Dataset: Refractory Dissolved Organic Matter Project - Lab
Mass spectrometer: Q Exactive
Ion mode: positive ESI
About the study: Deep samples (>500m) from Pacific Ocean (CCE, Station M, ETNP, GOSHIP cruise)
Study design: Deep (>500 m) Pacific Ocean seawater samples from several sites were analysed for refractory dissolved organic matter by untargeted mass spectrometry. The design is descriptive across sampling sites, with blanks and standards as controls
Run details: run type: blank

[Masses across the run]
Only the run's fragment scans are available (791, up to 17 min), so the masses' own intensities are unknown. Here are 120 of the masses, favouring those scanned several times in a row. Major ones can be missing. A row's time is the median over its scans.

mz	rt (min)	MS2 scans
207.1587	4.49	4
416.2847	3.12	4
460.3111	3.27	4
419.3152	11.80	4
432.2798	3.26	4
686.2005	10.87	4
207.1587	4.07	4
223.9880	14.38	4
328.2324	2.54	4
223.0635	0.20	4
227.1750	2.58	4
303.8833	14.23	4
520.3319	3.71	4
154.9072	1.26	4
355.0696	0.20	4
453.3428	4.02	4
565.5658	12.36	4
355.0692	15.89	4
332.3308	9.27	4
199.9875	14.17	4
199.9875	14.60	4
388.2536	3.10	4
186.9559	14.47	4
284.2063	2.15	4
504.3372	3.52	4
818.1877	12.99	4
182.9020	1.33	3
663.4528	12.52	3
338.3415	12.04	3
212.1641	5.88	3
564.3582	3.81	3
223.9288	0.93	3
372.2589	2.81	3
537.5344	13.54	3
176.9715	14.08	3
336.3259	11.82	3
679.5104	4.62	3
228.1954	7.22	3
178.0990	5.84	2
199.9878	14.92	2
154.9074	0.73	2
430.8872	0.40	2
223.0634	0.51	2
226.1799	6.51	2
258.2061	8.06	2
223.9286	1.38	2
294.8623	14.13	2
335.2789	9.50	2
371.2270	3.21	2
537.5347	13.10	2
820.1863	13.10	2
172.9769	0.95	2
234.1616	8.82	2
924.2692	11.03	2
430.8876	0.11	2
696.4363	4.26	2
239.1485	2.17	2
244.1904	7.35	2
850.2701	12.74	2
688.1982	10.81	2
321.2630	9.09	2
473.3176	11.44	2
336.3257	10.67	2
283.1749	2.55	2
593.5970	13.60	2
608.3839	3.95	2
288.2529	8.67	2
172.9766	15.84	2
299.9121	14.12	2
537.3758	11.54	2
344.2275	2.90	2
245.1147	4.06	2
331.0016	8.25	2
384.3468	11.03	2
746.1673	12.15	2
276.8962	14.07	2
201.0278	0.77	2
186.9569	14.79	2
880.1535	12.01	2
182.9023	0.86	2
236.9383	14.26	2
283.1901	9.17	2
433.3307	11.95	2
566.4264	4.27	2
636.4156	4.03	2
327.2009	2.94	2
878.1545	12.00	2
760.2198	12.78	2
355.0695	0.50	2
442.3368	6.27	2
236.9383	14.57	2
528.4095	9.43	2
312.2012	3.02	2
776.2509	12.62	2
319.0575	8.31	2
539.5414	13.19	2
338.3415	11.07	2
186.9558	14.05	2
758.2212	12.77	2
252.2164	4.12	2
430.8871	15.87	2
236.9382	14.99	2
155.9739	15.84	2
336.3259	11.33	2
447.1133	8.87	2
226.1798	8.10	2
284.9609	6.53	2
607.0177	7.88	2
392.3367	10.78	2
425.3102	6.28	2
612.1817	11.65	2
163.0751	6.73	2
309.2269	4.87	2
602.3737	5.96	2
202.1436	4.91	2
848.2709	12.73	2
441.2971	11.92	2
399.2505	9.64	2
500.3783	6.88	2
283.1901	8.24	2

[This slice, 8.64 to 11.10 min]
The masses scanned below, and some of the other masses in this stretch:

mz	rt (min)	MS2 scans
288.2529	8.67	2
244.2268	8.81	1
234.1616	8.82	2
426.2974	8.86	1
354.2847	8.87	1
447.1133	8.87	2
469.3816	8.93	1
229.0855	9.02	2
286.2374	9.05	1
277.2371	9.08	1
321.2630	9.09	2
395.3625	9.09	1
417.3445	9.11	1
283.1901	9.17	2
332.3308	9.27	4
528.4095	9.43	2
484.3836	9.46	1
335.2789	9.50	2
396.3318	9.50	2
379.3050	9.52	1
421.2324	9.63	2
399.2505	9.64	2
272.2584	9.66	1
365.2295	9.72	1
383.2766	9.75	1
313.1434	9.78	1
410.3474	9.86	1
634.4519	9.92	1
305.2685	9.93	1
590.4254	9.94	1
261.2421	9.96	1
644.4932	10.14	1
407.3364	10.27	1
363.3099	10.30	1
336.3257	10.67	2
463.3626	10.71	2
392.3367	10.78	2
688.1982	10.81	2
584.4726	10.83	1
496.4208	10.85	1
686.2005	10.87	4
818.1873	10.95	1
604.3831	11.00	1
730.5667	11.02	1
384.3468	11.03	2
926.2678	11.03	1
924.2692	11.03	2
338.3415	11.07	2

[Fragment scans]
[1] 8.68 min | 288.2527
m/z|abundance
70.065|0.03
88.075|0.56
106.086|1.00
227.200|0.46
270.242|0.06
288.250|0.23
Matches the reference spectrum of Lauryl diethanolamide. Formula C16H33NO3, ion [M+H]+, structure CCCCCCCCCCCC(=O)N(CCO)CCO. Chain, branch and double-bond positions are not determined.
Fragment ions: m/z 70.065 C4H8N+; m/z 88.075 C4H10NO+; m/z 106.086 C4H12NO2+; m/z 227.200 C14H27O2+ (C2H7NO lost); m/z 270.242 C16H32NO2+ (H2O lost); m/z 288.250 precursor

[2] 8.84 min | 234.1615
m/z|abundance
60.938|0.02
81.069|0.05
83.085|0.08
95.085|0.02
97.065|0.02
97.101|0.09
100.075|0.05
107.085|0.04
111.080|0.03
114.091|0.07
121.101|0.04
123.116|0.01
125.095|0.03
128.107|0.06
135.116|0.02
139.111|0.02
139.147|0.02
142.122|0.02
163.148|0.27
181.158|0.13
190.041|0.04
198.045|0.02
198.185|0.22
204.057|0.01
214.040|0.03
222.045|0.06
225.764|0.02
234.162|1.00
Ion formula probably C12H25ClNO+.
Fragment ions: m/z 81.069 C6H9+; m/z 83.085 C6H11+; m/z 95.085 C7H11+; m/z 97.065 C6H9O+; m/z 97.101 C7H13+; m/z 100.075 C5H10NO+; m/z 107.085 C8H11+; m/z 111.080 C7H11O+; m/z 114.091 C6H12NO+; m/z 121.101 C9H13+; m/z 123.116 C9H15+; m/z 125.095 C8H13O+; m/z 128.107 C7H14NO+; m/z 139.147 C10H19+ (C2H6ClNO lost); m/z 142.122 C8H16NO+ (C4H9Cl lost); m/z 198.185 C12H24NO+ (HCl lost); m/z 234.162 precursor

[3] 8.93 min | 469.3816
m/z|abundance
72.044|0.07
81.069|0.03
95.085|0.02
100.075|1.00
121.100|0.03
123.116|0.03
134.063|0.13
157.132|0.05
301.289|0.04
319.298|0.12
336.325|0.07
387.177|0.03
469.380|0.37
Fragments with one fitting formula: 100.075 C5H10NO+, 72.044 C3H6NO+. Tentative formulas, best first: C27H53N2O2S+ 0.36.

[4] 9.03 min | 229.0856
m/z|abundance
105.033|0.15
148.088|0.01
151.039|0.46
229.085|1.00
Tentatively oxybenzone, COc1ccc(C(=O)c2ccccc2)c(O)c1 or a related isomer (C14H12O3, [M+H]+). Likely class: Benzene and substituted derivatives.
Structure candidates for C14H12O3 [M+H]+, most likely first: oxybenzone, COc1ccc(C(=O)c2ccccc2)c(O)c1, p=48%; (4-hydroxy-3-methoxyphenyl)-phenylmethanone, COc1cc(C(=O)c2ccccc2)ccc1O, p=5%; (2-hydroxy-5-methoxyphenyl)-phenylmethanone, COc1ccc(O)c(C(=O)c2ccccc2)c1, p=4%; none of these, p=43%
Fragment ions: m/z 105.033 C7H5O+; m/z 151.039 C8H7O3+ (C6H6 lost); m/z 229.085 precursor

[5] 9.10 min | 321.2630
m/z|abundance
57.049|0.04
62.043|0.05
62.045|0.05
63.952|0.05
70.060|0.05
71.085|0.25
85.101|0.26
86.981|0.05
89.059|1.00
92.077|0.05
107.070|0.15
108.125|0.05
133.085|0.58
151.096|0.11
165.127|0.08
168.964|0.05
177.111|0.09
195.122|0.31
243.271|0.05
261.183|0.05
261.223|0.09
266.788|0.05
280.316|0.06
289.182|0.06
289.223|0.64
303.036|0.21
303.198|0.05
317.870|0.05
Likely formula C17H36O5 ([M+H]+, ion C17H37O5+). Likely class: Organooxygen compounds.
Structure candidates for C17H36O5 [M+H]+, most likely first: 2-[2-[2-(2-nonoxyethoxy)ethoxy]ethoxy]ethanol, CCCCCCCCCOCCOCCOCCOCCO, p=19%; 2-[2-[2-[2-(2-methyloctoxy)ethoxy]ethoxy]ethoxy]ethanol, CCCCCCC(C)COCCOCCOCCOCCO, p=5%; 2-[2-[2-[2-(3-methyloctoxy)ethoxy]ethoxy]ethoxy]ethanol, CCCCCC(C)CCOCCOCCOCCOCCO, p=5%; none of these, p=71%
Fragment ions: m/z 71.085 C5H11+; m/z 85.101 C6H13+; m/z 107.070 C4H11O3+; m/z 151.096 C6H15O4+; m/z 165.127 C11H17O+; m/z 195.122 C8H19O5+

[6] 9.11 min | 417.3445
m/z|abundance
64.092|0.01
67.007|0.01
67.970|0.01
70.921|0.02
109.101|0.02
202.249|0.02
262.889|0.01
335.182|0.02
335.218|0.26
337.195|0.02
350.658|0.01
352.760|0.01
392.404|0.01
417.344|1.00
Ion formula C24H46N2NaO2+; adduct and structure open. This ion alone may not settle the call.

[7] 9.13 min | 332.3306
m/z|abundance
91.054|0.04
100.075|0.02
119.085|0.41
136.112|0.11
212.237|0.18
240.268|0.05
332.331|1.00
Ion formula C23H42N+; adduct and structure open.
Fragment ions: m/z 91.054 C7H7+; m/z 119.085 C9H11+; m/z 136.112 C9H14N+; m/z 212.237 C14H30N+; m/z 240.268 C16H34N+ (C7H8 lost); m/z 332.331 precursor

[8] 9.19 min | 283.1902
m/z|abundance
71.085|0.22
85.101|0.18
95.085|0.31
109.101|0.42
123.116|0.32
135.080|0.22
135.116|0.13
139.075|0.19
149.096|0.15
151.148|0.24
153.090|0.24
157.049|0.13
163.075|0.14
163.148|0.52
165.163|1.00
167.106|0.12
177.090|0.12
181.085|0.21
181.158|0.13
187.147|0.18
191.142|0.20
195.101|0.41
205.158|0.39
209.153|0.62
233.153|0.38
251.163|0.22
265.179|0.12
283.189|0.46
Likely formula C16H26O4 ([M+H]+, ion C16H27O4+).
Fragment ions: m/z 71.085 C5H11+; m/z 85.101 C6H13+; m/z 95.085 C7H11+; m/z 109.101 C8H13+; m/z 123.116 C9H15+; m/z 135.080 C9H11O+; m/z 135.116 C10H15+; m/z 139.075 C8H11O2+; m/z 149.096 C10H13O+; m/z 151.148 C11H19+; m/z 153.090 C9H13O2+; m/z 157.049 C7H9O4+; m/z 163.148 C12H19+; m/z 165.163 C12H21+; m/z 167.106 C10H15O2+; m/z 181.085 C10H13O3+; m/z 181.158 C12H21O+; m/z 187.147 C14H19+; m/z 191.142 C13H19O+ (C3H8O3 lost); m/z 195.101 C11H15O3+ (C5H12O lost); m/z 205.158 C14H21O+ (C2H6O3 lost); m/z 209.153 C13H21O2+ (C3H6O2 lost); m/z 233.153 C15H21O2+; m/z 251.163 C15H23O3+ (CH4O lost); m/z 265.179 C16H25O3+ (H2O lost); m/z 283.189 precursor

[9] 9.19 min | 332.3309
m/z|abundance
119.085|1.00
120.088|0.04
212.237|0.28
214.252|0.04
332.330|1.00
Ion formula C23H42N+; adduct and structure open. Likely class: Benzene and substituted derivatives.
Fragment ions: m/z 119.085 C9H11+; m/z 212.237 C14H30N+; m/z 214.252 C14H32N+; m/z 332.330 precursor

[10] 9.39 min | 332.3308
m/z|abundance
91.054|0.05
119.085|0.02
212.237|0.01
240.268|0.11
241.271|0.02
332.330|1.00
Ion formula C23H42N+; adduct and structure open. Likely class: Benzene and substituted derivatives.
Fragment ions: m/z 91.054 C7H7+; m/z 119.085 C9H11+; m/z 212.237 C14H30N+; m/z 240.268 C16H34N+ (C7H8 lost); m/z 332.330 precursor

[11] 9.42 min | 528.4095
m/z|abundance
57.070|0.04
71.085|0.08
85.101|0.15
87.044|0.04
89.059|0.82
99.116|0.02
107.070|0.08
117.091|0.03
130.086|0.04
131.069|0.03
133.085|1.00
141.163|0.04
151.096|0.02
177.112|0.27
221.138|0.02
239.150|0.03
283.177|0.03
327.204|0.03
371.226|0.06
Likely formula C26H54O9 ([M+NH4]+, ion C26H58NO9+).
Structure candidates for C26H54O9 [M+NH4]+, most likely first: CCCCCCCCCCC(O)COCCOCCOCCOCCOCCOCCOCCO, p=15%; OCCCCCCCCCCCCOCCOCCOCCOCCOCCOCCOCCO (in silico), p=5%; CCCCCCCCCCCC(O)OCCOCCOCCOCCOCCOCCOCCO (in silico), p=3%; none of these, p=77%
Fragment ions: m/z 71.085 C5H11+; m/z 85.101 C6H13+; m/z 87.044 C4H7O2+; m/z 89.059 C4H9O2+; m/z 107.070 C4H11O3+; m/z 133.085 C6H13O3+; m/z 177.112 C8H17O4+; m/z 371.226 C16H35O9+

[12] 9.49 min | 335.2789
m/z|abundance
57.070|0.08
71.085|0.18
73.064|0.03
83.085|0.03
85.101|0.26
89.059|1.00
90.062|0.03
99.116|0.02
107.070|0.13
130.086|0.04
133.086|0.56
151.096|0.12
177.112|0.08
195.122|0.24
Tentatively 2-[2-[2-(2-decoxyethoxy)ethoxy]ethoxy]ethanol, CCCCCCCCCCOCCOCCOCCOCCO or a related isomer (C18H38O5, [M+H]+).
Fragment ions: m/z 57.070 C4H9+; m/z 71.085 C5H11+; m/z 85.101 C6H13+; m/z 107.070 C4H11O3+; m/z 151.096 C6H15O4+; m/z 195.122 C8H19O5+

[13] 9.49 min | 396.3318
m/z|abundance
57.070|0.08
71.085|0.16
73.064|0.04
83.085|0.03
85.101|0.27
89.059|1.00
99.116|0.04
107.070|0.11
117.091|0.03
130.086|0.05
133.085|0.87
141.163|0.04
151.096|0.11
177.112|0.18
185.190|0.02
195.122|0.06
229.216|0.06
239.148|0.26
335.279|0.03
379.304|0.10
Tentatively 2-[2-[2-[2-(2-decoxyethoxy)ethoxy]ethoxy]ethoxy]ethanol, CCCCCCCCCCOCCOCCOCCOCCOCCO or a related isomer (C20H42O6, [M+NH4]+).
Fragment ions: m/z 57.070 C4H9+; m/z 71.085 C5H11+; m/z 73.064 C4H9O+; m/z 85.101 C6H13+; m/z 89.059 C4H9O2+; m/z 107.070 C4H11O3+; m/z 133.085 C6H13O3+; m/z 151.096 C6H15O4+; m/z 177.112 C8H17O4+; m/z 195.122 C8H19O5+; m/z 239.148 C10H23O6+; m/z 379.304 C20H43O6+ (NH3 lost)

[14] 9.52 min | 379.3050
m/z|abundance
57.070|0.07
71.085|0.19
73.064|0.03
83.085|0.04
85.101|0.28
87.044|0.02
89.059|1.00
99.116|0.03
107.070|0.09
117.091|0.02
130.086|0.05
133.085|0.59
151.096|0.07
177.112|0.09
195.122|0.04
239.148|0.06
Comes out with scan 13, and together they fit one molecule, C20H42O6, as [M+NH4]+ there and [M+H]+ here. Tentatively 2-[2-[2-[2-(2-decoxyethoxy)ethoxy]ethoxy]ethoxy]ethanol, CCCCCCCCCCOCCOCCOCCOCCOCCO or a related isomer (C20H42O6, [M+H]+).
Fragment ions: m/z 57.070 C4H9+; m/z 71.085 C5H11+; m/z 85.101 C6H13+; m/z 89.059 C4H9O2+; m/z 107.070 C4H11O3+; m/z 133.085 C6H13O3+; m/z 151.096 C6H15O4+; m/z 177.112 C8H17O4+; m/z 195.122 C8H19O5+; m/z 239.148 C10H23O6+

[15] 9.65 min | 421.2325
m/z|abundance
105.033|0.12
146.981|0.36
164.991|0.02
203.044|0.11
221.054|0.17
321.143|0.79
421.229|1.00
Likely formula C18H39O7P ([M+Na]+, ion C18H39NaO7P+). Likely class: Organic phosphoric acids and derivatives.
Structure candidates for C18H39O7P [M+Na]+, most likely first: Tri(butoxyethyl)phosphate, CCCCOCCOP(=O)(OCCOCCCC)OCCOCCCC, p=17%; none of these, p=83%
Fragment ions: m/z 105.033 C7H5O+; m/z 146.981 C2H5NaO4P+; m/z 203.044 C6H13NaO4P+; m/z 221.054 C6H15NaO5P+; m/z 321.143 C12H27NaO6P+; m/z 421.229 precursor

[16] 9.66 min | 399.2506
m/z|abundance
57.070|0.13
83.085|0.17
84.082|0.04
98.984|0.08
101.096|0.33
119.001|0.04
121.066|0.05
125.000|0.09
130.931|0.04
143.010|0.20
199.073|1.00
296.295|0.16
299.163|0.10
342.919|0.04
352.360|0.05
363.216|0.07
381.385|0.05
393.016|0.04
Appears at about the same time as scan 15, and the two masses fit one molecule, C18H39O7P, as [M+Na]+ there and [M+H]+ here. [M+H]+ of C18H39O7P, probably Tri(butoxyethyl)phosphate, CCCCOCCOP(=O)(OCCOCCCC)OCCOCCCC.
Structure candidates for C18H39O7P [M+H]+, most likely first: Tri(butoxyethyl)phosphate, CCCCOCCOP(=O)(OCCOCCCC)OCCOCCCC, p=87%; none of these, p=13%
Fragment ions: m/z 57.070 C4H9+; m/z 83.085 C6H11+; m/z 98.984 H4O4P+; m/z 101.096 C6H13O+; m/z 125.000 C2H6O4P+; m/z 143.010 C2H8O5P+; m/z 199.073 C6H16O5P+

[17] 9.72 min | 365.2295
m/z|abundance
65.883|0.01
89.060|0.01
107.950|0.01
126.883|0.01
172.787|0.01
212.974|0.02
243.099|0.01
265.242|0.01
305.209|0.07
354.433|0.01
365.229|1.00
Ion formula probably C19H34NaO5+.
Fragment ions: m/z 305.209 C19H29O3+; m/z 365.229 precursor

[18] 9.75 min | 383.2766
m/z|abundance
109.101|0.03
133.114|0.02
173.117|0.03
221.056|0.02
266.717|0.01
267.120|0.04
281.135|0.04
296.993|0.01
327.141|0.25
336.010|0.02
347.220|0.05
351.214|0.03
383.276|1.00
Fragments with one fitting formula: 173.117 C9H17O3+, 109.101 C8H13+.

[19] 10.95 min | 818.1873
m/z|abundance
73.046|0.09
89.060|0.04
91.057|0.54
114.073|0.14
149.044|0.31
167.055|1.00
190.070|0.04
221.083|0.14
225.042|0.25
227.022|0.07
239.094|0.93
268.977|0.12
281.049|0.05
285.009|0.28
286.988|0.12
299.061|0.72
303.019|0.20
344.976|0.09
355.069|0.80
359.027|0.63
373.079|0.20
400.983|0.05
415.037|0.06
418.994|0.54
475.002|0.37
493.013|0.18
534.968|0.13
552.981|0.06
Likely siloxane background ion.

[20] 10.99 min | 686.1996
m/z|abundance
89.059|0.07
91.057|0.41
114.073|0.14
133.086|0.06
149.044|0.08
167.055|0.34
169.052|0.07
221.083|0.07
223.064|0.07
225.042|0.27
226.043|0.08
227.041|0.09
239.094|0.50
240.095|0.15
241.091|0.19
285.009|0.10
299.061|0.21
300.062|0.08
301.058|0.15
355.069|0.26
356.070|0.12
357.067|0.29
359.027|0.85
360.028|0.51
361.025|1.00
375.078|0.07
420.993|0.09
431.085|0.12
Fragments with one fitting formula: 149.044 C5H9O5+, 133.086 C6H13O3+, 89.059 C4H9O2+.

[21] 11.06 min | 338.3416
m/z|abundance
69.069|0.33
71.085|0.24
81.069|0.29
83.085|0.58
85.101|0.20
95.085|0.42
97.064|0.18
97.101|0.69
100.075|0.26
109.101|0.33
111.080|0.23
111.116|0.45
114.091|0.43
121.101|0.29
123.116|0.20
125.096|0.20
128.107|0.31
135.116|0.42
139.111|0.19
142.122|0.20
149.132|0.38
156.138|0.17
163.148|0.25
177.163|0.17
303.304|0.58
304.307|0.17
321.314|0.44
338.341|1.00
Ion formula C22H44NO+; adduct and structure open.
Fragment ions: m/z 69.069 C5H9+; m/z 71.085 C5H11+; m/z 81.069 C6H9+; m/z 83.085 C6H11+; m/z 85.101 C6H13+; m/z 95.085 C7H11+; m/z 97.064 C6H9O+; m/z 97.101 C7H13+; m/z 100.075 C5H10NO+; m/z 109.101 C8H13+; m/z 111.080 C7H11O+; m/z 111.116 C8H15+; m/z 114.091 C6H12NO+; m/z 121.101 C9H13+; m/z 123.116 C9H15+; m/z 125.096 C8H13O+; m/z 128.107 C7H14NO+; m/z 135.116 C10H15+; m/z 139.111 C9H15O+; m/z 142.122 C8H16NO+; m/z 149.132 C11H17+; m/z 156.138 C9H18NO+; m/z 163.148 C12H19+; m/z 177.163 C13H21+; m/z 303.304 C22H39+ (H2O + NH3 lost); m/z 321.314 C22H41O+ (NH3 lost); m/z 338.341 precursor

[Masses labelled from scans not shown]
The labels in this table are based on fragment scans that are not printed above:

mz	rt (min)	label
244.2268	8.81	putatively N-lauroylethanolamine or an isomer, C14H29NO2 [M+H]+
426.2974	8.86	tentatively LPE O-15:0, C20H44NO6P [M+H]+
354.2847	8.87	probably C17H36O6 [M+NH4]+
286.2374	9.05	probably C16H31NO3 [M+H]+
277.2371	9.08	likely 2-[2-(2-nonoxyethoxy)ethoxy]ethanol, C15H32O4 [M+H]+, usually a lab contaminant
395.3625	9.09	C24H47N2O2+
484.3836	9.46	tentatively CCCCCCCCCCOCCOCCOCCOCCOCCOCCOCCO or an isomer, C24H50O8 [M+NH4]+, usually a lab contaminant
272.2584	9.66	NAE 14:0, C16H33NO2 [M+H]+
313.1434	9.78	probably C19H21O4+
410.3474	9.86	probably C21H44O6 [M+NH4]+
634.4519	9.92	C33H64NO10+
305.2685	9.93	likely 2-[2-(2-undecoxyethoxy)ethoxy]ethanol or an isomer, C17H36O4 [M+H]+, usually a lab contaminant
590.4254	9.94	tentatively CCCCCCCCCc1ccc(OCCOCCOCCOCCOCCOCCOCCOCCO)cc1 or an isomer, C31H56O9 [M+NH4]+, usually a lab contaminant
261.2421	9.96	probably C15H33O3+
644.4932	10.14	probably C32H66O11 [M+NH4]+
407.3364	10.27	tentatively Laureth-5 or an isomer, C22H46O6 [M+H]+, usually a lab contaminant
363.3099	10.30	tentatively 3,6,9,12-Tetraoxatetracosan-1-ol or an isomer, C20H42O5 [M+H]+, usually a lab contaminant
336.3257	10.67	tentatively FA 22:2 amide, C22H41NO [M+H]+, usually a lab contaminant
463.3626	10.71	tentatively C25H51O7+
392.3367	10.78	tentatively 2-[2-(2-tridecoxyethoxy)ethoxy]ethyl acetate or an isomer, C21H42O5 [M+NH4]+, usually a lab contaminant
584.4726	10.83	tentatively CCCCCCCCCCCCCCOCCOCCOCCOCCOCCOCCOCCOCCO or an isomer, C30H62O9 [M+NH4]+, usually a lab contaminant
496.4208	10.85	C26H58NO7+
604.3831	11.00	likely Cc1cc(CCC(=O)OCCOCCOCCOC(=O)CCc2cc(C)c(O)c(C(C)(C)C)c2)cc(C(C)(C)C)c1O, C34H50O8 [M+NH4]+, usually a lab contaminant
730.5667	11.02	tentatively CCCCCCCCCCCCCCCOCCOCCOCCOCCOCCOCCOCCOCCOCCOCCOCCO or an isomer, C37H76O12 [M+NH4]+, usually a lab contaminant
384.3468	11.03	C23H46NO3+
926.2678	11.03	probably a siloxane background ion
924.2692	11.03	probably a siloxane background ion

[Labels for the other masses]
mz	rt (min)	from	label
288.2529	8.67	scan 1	putatively Lauryl diethanolamide or an isomer, C16H33NO3 [M+H]+, usually a lab contaminant
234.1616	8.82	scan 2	tentatively C12H25ClNO+
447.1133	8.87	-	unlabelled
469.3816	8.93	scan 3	unlabelled
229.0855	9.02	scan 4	tentatively oxybenzone or an isomer, C14H12O3 [M+H]+
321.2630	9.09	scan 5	probably C17H36O5 [M+H]+
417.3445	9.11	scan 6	probably C24H46N2NaO2+
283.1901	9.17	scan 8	probably C16H26O4 [M+H]+
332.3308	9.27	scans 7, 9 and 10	C23H42N+
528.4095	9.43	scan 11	probably C26H54O9 [M+NH4]+, in a PEG-type series, so probably a contaminant
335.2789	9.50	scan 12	tentatively 2-[2-[2-(2-decoxyethoxy)ethoxy]ethoxy]ethanol or an isomer, C18H38O5 [M+H]+, usually a lab contaminant
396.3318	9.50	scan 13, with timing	probably [M+NH4]+ of the molecule that gives 379.3050 (C20H42O6), usually a lab contaminant
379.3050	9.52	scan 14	tentatively 2-[2-[2-[2-(2-decoxyethoxy)ethoxy]ethoxy]ethoxy]ethanol or an isomer, C20H42O6 [M+H]+, usually a lab contaminant
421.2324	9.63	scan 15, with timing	probably [M+Na]+ of the molecule that gives 399.2505 (likely Tri(butoxyethyl)phosphate), usually a lab contaminant
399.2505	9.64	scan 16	likely Tri(butoxyethyl)phosphate, C18H39O7P [M+H]+, usually a lab contaminant
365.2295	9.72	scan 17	tentatively C19H34NaO5+
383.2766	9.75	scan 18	unlabelled
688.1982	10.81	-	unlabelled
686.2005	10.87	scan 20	unlabelled
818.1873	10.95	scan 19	probably a siloxane background ion
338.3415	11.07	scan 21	C22H44NO+

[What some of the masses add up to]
- At 9.52 min, 2 masses probably come from one molecule, tentatively 2-[2-[2-[2-(2-decoxyethoxy)ethoxy]ethoxy]ethoxy]ethanol or an isomer (C20H42O6), usually a lab contaminant: 379.3050 [M+H]+ and 396.3318 [M+NH4]+.
- At 9.64 min, 2 masses probably come from one molecule, likely Tri(butoxyethyl)phosphate (C18H39O7P), usually a lab contaminant: 399.2505 [M+H]+ and 421.2324 [M+Na]+.